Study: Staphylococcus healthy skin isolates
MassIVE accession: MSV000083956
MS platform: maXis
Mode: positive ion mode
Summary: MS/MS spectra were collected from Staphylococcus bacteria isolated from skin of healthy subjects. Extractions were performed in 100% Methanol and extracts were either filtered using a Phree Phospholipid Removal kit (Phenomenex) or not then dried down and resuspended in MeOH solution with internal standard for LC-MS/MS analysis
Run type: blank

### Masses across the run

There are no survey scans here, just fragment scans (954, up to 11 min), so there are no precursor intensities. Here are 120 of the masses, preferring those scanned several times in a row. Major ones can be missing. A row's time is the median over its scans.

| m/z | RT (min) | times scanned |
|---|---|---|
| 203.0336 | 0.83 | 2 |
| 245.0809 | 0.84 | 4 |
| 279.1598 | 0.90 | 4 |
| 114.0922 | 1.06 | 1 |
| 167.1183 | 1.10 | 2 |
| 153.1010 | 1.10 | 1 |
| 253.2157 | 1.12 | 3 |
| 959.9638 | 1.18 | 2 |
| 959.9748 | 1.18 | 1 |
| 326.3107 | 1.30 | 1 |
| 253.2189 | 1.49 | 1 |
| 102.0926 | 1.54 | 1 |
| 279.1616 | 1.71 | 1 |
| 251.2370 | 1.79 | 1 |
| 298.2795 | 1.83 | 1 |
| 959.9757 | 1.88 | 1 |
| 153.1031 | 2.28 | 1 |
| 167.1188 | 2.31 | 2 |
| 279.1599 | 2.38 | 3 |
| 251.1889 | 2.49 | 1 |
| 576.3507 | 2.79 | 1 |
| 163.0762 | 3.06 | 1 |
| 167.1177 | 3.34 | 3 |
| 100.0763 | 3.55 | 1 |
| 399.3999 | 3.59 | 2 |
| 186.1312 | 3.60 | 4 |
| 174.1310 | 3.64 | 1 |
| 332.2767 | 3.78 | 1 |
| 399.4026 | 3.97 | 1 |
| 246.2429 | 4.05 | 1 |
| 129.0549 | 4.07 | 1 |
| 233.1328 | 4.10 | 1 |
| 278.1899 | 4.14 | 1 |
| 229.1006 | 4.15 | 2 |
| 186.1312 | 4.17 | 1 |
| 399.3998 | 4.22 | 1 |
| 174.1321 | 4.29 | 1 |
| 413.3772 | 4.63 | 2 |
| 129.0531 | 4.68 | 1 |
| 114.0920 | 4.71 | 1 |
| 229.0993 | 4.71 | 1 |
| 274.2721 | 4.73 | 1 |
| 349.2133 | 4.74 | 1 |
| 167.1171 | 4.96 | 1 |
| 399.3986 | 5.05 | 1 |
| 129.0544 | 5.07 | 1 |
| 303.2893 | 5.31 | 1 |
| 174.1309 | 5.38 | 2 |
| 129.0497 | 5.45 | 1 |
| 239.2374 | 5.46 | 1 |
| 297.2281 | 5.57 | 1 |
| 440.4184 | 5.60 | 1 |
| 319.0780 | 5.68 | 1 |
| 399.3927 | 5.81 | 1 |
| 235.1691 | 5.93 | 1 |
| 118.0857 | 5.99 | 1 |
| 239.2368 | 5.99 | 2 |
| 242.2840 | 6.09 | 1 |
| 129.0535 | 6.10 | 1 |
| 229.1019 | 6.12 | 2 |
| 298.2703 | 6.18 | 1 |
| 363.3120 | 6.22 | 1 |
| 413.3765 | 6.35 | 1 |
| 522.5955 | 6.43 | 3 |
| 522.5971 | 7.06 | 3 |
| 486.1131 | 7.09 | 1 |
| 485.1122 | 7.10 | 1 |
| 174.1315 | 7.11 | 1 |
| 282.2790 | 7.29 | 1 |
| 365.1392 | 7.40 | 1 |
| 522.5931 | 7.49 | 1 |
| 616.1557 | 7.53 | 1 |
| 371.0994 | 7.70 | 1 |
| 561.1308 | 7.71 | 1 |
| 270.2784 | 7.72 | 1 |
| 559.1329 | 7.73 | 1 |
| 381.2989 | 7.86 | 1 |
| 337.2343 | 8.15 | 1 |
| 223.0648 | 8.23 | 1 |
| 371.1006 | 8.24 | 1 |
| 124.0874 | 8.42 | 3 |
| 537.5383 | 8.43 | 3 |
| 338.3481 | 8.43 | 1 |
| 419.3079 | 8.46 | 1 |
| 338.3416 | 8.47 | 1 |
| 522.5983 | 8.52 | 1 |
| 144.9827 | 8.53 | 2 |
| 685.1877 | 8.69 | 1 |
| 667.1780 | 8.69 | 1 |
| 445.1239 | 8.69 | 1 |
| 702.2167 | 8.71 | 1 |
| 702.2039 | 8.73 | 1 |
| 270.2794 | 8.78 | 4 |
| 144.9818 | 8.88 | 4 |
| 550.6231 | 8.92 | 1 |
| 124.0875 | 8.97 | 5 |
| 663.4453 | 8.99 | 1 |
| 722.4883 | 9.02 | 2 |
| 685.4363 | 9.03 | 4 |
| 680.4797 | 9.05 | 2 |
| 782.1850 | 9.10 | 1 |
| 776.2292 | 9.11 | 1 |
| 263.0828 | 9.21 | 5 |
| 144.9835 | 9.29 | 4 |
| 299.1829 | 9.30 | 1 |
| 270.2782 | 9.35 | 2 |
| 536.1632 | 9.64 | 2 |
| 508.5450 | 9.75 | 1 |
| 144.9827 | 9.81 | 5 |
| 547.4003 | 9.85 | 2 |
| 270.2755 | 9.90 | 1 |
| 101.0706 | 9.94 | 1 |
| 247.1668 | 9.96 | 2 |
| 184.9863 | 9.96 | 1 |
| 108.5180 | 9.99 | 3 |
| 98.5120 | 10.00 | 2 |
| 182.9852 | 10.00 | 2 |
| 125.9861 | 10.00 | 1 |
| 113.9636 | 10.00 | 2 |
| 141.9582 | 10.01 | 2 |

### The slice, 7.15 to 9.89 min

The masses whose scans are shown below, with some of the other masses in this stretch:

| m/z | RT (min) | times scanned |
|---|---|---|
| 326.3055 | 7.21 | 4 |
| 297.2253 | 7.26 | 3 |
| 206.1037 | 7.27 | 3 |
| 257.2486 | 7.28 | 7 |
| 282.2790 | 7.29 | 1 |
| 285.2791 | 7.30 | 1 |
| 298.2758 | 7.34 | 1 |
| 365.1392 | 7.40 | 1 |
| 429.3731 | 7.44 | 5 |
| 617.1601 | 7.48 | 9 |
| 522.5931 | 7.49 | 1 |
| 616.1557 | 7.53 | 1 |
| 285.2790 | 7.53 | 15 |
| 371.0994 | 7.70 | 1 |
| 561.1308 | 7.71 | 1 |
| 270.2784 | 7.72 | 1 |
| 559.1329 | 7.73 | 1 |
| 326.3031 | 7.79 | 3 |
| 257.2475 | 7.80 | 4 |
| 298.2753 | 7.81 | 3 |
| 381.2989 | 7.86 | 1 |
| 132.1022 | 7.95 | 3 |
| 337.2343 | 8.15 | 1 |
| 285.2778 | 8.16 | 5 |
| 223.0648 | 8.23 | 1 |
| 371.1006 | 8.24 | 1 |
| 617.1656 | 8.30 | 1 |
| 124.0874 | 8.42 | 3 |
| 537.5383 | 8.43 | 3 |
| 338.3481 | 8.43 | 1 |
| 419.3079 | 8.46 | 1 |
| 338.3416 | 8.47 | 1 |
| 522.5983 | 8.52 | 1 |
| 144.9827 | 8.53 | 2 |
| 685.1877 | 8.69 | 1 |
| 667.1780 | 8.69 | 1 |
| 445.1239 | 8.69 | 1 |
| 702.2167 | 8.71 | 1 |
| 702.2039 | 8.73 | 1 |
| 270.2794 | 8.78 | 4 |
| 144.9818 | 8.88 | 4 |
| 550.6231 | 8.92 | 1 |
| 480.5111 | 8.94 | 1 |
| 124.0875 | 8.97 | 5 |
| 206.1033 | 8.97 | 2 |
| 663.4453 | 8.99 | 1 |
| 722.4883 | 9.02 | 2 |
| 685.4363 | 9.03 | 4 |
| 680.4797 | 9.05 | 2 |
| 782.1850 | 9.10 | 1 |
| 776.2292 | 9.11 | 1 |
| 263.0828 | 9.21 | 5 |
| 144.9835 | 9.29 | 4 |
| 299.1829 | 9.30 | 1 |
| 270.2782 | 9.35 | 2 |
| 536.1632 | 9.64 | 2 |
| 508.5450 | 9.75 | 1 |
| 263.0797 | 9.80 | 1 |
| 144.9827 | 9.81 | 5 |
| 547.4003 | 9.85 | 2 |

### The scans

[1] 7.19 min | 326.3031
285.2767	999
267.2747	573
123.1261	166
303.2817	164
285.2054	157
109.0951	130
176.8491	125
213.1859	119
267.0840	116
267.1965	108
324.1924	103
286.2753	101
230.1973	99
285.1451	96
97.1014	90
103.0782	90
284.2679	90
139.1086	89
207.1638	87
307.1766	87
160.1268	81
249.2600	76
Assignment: Best ion formula, uncertain: C20H40NO2+. Much of the strong signal is not assigned to this ion.

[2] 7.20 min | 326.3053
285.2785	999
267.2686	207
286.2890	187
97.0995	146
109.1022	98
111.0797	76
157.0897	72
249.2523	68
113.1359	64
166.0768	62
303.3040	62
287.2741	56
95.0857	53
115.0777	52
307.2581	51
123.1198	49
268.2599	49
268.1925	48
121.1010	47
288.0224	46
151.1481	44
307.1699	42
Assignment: The ion is C20H40NO2+.
Annotated peaks:
- m/z 285.2785 C18H37O2+ (C2H3N lost)
- m/z 267.2686 C18H35O+ (C2H5NO lost)
- m/z 151.1481 C11H19+
- m/z 121.1010 C9H13+
- m/z 111.0797 C7H11O+
- m/z 109.1022 C8H13+
- m/z 97.0995 C7H13+
- m/z 95.0857 C7H11+

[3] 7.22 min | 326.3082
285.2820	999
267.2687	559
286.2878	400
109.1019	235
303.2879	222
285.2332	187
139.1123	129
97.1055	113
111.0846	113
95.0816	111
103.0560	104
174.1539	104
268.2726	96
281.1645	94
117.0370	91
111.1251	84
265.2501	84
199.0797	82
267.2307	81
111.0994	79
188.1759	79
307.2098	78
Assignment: The ion is C20H40NO2+. This scan alone may not settle the call. Much of the strong signal is not assigned to this ion.

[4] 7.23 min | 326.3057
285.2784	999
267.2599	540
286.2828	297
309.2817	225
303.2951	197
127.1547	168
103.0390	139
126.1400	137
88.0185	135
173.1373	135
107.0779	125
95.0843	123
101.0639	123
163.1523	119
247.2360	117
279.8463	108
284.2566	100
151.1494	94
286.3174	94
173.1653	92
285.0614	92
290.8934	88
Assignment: Best ion formula, uncertain: C20H40NO2+. Much of the strong signal is not assigned to this ion.

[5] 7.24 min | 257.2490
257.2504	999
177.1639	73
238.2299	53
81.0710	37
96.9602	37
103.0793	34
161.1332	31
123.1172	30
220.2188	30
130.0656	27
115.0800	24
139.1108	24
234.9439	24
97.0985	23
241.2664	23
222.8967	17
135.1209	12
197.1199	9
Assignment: The ion is C16H33O2+. This scan alone may not settle the call.

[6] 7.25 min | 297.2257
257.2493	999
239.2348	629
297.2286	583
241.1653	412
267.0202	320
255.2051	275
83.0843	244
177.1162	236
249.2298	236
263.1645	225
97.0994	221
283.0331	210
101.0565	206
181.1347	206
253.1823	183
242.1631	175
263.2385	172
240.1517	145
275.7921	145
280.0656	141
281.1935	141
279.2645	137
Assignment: Mass differences fit H2S to 263.2385, C4H8 to 241.1653. Small ions: 97.0994 C7H13+, 83.0843 C6H11+. No formula scored well. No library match.

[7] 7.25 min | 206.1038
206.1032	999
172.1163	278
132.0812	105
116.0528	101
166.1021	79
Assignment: Best ion formula, uncertain: C9H20NS2+. Likely class: Thioureas.
Possible structures for C9H19NS2 [M+H]+ (probability):
- dibutyldithiocarbamic acid, CCCCN(CCCC)C(=S)S: 0.30
- bis(2-methylpropyl)carbamodithioic acid, CC(C)CN(CC(C)C)C(=S)S: 0.13
- other: 0.57
Annotated peaks:
- m/z 206.1032 C9H20NS2+ precursor
- m/z 172.1163 C9H18NS+ (H2S lost)
- m/z 116.0528 C5H10NS+ (C4H10S lost)

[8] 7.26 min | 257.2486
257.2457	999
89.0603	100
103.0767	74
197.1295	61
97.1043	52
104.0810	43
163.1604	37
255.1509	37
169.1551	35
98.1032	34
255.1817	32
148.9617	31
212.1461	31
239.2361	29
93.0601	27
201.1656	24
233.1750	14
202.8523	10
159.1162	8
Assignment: The ion is C16H33O2+. This scan alone may not settle the call.

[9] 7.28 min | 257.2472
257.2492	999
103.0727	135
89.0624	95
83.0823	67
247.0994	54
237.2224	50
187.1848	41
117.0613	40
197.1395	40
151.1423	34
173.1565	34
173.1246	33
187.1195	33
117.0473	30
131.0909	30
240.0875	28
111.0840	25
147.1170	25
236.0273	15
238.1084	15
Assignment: Best ion formula, uncertain: C16H33O2+. This scan alone may not settle the call.

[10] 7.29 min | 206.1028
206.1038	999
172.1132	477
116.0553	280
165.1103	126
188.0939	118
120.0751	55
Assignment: Best ion formula, uncertain: C9H20NS2+.

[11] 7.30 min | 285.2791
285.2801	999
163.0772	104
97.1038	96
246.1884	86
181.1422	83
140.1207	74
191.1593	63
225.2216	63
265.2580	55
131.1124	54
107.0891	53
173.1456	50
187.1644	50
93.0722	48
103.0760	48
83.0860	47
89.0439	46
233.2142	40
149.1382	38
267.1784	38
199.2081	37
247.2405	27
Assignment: Small ions: 83.0860 C6H11+. No formula scored well. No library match.

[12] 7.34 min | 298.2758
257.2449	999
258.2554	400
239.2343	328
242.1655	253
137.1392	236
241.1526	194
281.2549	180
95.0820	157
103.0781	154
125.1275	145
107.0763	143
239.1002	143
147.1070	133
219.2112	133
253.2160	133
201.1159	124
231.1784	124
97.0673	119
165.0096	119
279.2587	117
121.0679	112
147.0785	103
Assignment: Best ion formula, uncertain: C18H36NO2+.

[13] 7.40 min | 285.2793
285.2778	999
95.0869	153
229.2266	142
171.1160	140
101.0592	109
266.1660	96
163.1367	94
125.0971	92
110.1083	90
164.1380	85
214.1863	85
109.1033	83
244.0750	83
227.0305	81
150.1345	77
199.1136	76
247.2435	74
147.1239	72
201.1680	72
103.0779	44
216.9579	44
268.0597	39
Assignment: No formula scored well. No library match.

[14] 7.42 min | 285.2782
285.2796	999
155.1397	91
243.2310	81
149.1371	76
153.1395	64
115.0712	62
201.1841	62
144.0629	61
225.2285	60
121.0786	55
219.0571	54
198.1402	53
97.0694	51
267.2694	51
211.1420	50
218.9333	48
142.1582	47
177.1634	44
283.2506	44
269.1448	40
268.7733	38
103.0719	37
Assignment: Mass differences fit H2O to 267.2694, C3H6 to 243.2310. No formula scored well. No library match.

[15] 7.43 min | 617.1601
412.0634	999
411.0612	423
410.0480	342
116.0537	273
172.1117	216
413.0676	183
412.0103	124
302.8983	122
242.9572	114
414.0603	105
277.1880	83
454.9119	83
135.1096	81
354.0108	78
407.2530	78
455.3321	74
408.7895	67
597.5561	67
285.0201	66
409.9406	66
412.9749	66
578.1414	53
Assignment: No formula scored well. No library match.

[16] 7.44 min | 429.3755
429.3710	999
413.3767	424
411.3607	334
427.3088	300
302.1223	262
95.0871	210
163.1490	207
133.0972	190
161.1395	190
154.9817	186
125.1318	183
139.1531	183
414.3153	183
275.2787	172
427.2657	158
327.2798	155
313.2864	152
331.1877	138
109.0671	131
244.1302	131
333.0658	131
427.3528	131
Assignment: Small ions: 163.1490 C12H19+, 161.1395 C6H17N4O+, 125.1318 C9H17+, 95.0871 C7H11+. No formula scored well. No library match.

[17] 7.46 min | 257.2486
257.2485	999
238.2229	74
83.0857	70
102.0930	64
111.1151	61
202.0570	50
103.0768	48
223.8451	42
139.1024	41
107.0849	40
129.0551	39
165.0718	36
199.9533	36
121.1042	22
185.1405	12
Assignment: Best ion formula, uncertain: C16H33O2+. This scan alone may not settle the call.

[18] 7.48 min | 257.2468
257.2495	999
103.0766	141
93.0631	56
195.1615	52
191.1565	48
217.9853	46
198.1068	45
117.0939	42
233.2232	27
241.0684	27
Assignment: The ion is C16H33O2+.

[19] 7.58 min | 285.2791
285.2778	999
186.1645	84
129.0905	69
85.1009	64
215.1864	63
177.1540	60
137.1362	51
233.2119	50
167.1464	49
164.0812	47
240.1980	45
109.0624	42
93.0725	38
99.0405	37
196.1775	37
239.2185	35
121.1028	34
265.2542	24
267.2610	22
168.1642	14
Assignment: Small ions: 85.1009 C6H13+. No formula scored well. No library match.

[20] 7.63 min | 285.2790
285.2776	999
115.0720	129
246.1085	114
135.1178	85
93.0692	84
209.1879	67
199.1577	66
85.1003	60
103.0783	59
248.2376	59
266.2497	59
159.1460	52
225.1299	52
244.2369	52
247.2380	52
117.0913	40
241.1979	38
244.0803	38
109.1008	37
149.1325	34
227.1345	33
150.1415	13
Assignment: Small ions: 85.1003 C6H13+. No formula scored well. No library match.

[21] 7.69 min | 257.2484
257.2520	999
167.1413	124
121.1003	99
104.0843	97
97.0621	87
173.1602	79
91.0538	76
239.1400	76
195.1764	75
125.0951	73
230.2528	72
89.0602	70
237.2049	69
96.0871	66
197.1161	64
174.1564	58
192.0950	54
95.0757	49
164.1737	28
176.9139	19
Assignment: Small ions: 89.0602 C4H9O2+. Commonly read as 89.0602 (polyethylene glycol unit), though other structures fit. Tentative formulas, best first: C16H33O2+, score 0.14. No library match.

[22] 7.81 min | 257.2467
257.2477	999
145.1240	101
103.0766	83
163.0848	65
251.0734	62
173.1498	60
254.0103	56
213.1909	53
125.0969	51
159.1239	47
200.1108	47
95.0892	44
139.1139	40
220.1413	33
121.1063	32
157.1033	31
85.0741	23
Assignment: The ion is C16H33O2+. This scan alone may not settle the call.

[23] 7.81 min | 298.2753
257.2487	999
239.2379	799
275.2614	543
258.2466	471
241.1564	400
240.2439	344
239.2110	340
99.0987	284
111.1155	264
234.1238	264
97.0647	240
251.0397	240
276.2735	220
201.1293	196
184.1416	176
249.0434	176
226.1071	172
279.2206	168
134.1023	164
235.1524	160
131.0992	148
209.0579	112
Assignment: Best ion formula, uncertain: C18H36NO2+. Much of the strong signal is not assigned to this ion.

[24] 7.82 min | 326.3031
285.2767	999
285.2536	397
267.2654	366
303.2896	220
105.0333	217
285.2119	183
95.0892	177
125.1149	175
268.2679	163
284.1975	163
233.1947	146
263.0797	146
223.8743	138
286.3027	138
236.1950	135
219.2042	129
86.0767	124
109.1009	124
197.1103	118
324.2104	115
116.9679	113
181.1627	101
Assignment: Best ion formula, uncertain: C20H40NO2+. Much of the strong signal is not assigned to this ion.

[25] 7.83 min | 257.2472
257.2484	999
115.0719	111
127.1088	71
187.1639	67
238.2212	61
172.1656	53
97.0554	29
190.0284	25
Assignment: Best ion formula, uncertain: C16H33O2+. This scan alone may not settle the call.

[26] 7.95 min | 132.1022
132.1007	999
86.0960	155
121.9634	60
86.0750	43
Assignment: Likely formula C6H13NO2 ([M+H]+, ion C6H14NO2+).
Possible structures for C6H13NO2 [M+H]+ (probability):
- Isoleucine, CCC(C)C(N)C(=O)O: 0.26
- Leucine, CC(C)CC(N)C(=O)O: 0.06
- other: 0.68
Annotated peaks:
- m/z 132.1007 C6H14NO2+ precursor
- m/z 86.0960 C5H12N+ (CH2O2 lost)

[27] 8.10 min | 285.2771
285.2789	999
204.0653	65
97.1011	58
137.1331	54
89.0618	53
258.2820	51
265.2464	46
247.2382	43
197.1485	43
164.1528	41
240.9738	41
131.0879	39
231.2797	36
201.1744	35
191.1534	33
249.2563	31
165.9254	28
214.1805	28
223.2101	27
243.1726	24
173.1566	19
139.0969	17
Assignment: The ion is C18H37O2+. This scan alone may not settle the call.

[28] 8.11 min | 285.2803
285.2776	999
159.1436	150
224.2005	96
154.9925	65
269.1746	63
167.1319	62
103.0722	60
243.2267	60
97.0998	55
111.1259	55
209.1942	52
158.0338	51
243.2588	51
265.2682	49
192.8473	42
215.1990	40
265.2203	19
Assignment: Best ion formula, uncertain: C18H37O2+. This scan alone may not settle the call.

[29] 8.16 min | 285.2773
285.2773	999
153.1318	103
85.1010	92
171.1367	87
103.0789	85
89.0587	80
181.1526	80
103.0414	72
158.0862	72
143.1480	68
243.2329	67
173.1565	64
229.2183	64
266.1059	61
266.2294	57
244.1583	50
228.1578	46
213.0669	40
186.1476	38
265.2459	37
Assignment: The ion is C18H37O2+. This scan alone may not settle the call.

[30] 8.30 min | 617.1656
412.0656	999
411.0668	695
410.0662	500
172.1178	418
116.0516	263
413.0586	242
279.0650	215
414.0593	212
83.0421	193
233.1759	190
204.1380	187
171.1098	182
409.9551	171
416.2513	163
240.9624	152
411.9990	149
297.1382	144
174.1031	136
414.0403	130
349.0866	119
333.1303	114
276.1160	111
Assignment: No formula scored well. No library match.

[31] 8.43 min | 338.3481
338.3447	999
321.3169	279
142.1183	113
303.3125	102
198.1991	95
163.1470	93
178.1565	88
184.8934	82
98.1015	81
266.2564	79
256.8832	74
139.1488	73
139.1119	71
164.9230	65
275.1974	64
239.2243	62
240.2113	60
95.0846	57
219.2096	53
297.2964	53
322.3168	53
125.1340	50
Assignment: Mass differences fit H2O + NH3 to 303.3125. Small ions: 125.1340 C9H17+. No formula scored well. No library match.

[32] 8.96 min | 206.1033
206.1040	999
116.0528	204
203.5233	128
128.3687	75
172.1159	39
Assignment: Best ion formula, uncertain: C9H20NS2+.
Possible structures for C9H19NS2 [M+H]+ (probability):
- dibutyldithiocarbamic acid, CCCCN(CCCC)C(=S)S: 0.30
- other: 0.70
Annotated peaks:
- m/z 206.1040 C9H20NS2+ precursor
- m/z 172.1159 C9H18NS+ (H2S lost)
- m/z 116.0528 C5H10NS+ (C4H10S lost)

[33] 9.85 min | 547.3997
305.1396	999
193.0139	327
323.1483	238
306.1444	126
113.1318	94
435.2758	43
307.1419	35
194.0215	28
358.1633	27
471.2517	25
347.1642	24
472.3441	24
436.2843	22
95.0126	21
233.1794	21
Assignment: C33H54O6, [M+H]+: Tris(2-ethylhexyl)trimellitate or an isomer (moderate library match). CCCCC(CC)COC(=O)c1ccc(C(=O)OCC(CC)CCCC)c(C(=O)OCC(CC)CCCC)c1.
Annotated peaks:
- m/z 435.2758 C25H39O6+
- m/z 323.1483 C17H23O6+
- m/z 305.1396 C17H21O5+
- m/z 193.0139 C9H5O5+
- m/z 113.1318 C8H17+

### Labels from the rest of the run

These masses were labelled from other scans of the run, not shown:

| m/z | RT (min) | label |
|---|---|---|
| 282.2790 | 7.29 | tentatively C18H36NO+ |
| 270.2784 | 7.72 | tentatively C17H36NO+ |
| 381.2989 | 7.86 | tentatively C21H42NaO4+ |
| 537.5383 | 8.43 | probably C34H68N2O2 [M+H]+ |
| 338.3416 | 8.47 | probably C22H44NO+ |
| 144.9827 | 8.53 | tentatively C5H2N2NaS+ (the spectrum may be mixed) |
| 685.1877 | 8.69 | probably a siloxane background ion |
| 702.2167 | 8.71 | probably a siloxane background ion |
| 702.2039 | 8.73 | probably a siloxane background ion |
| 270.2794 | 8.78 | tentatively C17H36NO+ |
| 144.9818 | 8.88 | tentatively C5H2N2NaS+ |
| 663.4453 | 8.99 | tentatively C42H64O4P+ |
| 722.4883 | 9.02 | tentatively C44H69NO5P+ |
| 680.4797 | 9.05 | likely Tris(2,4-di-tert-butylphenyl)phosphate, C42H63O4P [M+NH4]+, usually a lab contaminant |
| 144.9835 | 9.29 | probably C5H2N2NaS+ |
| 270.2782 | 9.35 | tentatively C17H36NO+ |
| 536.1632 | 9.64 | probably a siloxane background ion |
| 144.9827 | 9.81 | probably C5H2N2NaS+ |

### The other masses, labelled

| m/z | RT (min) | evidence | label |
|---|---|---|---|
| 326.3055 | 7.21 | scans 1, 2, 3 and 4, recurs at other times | tentatively C20H40NO2+ (the spectrum may be mixed) (perhaps background, or a peak's tail) |
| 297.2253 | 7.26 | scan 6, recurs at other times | unlabelled (perhaps background, or a peak's tail) |
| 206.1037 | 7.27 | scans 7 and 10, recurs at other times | tentatively C9H20NS2+ (perhaps background, or a peak's tail) |
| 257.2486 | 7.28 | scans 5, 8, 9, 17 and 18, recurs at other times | probably C16H33O2+ (perhaps background, or a peak's tail) |
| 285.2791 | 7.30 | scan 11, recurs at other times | unlabelled (perhaps background, or a peak's tail) |
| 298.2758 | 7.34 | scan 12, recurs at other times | tentatively C18H36NO2+ (perhaps background, or a peak's tail) |
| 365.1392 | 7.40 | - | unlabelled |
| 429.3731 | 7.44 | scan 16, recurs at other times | unlabelled (perhaps background, or a peak's tail) |
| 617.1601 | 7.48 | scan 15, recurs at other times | unlabelled (perhaps background, or a peak's tail) |
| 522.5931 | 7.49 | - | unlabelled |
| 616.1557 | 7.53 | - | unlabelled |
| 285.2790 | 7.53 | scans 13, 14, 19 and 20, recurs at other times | unlabelled (perhaps background, or a peak's tail) |
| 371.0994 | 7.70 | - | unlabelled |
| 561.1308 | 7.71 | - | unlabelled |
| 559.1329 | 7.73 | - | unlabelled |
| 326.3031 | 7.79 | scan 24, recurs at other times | tentatively C20H40NO2+ (the spectrum may be mixed) (perhaps background, or a peak's tail) |
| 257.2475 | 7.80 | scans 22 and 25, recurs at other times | probably C16H33O2+ (perhaps background, or a peak's tail) |
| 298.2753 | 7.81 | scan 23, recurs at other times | tentatively C18H36NO2+ (the spectrum may be mixed) (perhaps background, or a peak's tail) |
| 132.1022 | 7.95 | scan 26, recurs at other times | probably C6H13NO2 [M+H]+ (perhaps background, or a peak's tail) |
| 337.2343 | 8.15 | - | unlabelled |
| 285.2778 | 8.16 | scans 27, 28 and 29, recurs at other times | probably C18H37O2+ (perhaps background, or a peak's tail) |
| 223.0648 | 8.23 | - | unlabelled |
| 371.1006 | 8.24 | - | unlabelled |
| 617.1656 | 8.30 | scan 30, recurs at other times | unlabelled (perhaps background, or a peak's tail) |
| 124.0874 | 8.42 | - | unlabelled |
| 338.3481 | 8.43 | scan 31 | unlabelled |
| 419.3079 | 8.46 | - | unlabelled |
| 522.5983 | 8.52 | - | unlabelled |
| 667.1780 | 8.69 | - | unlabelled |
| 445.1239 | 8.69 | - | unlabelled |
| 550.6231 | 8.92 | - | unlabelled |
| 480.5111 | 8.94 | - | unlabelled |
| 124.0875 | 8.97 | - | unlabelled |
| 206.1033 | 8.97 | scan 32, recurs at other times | tentatively C9H20NS2+ (perhaps background, or a peak's tail) |
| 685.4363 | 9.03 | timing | probably [M+Na]+ of the molecule that gives 680.4797 (likely Tris(2,4-di-tert-butylphenyl)phosphate), usually a lab contaminant |
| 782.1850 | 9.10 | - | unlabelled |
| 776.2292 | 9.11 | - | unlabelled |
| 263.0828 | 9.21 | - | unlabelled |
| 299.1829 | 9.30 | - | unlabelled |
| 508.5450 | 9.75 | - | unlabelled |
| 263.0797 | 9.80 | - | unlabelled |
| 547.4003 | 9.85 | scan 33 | tentatively Tris(2-ethylhexyl)trimellitate or an isomer, C33H54O6 [M+H]+, usually a lab contaminant |

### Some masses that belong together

- At 9.05 min, 2 masses probably come from one molecule, likely Tris(2,4-di-tert-butylphenyl)phosphate (C42H63O4P), usually a lab contaminant: 680.4797 [M+NH4]+ and 685.4363 [M+Na]+.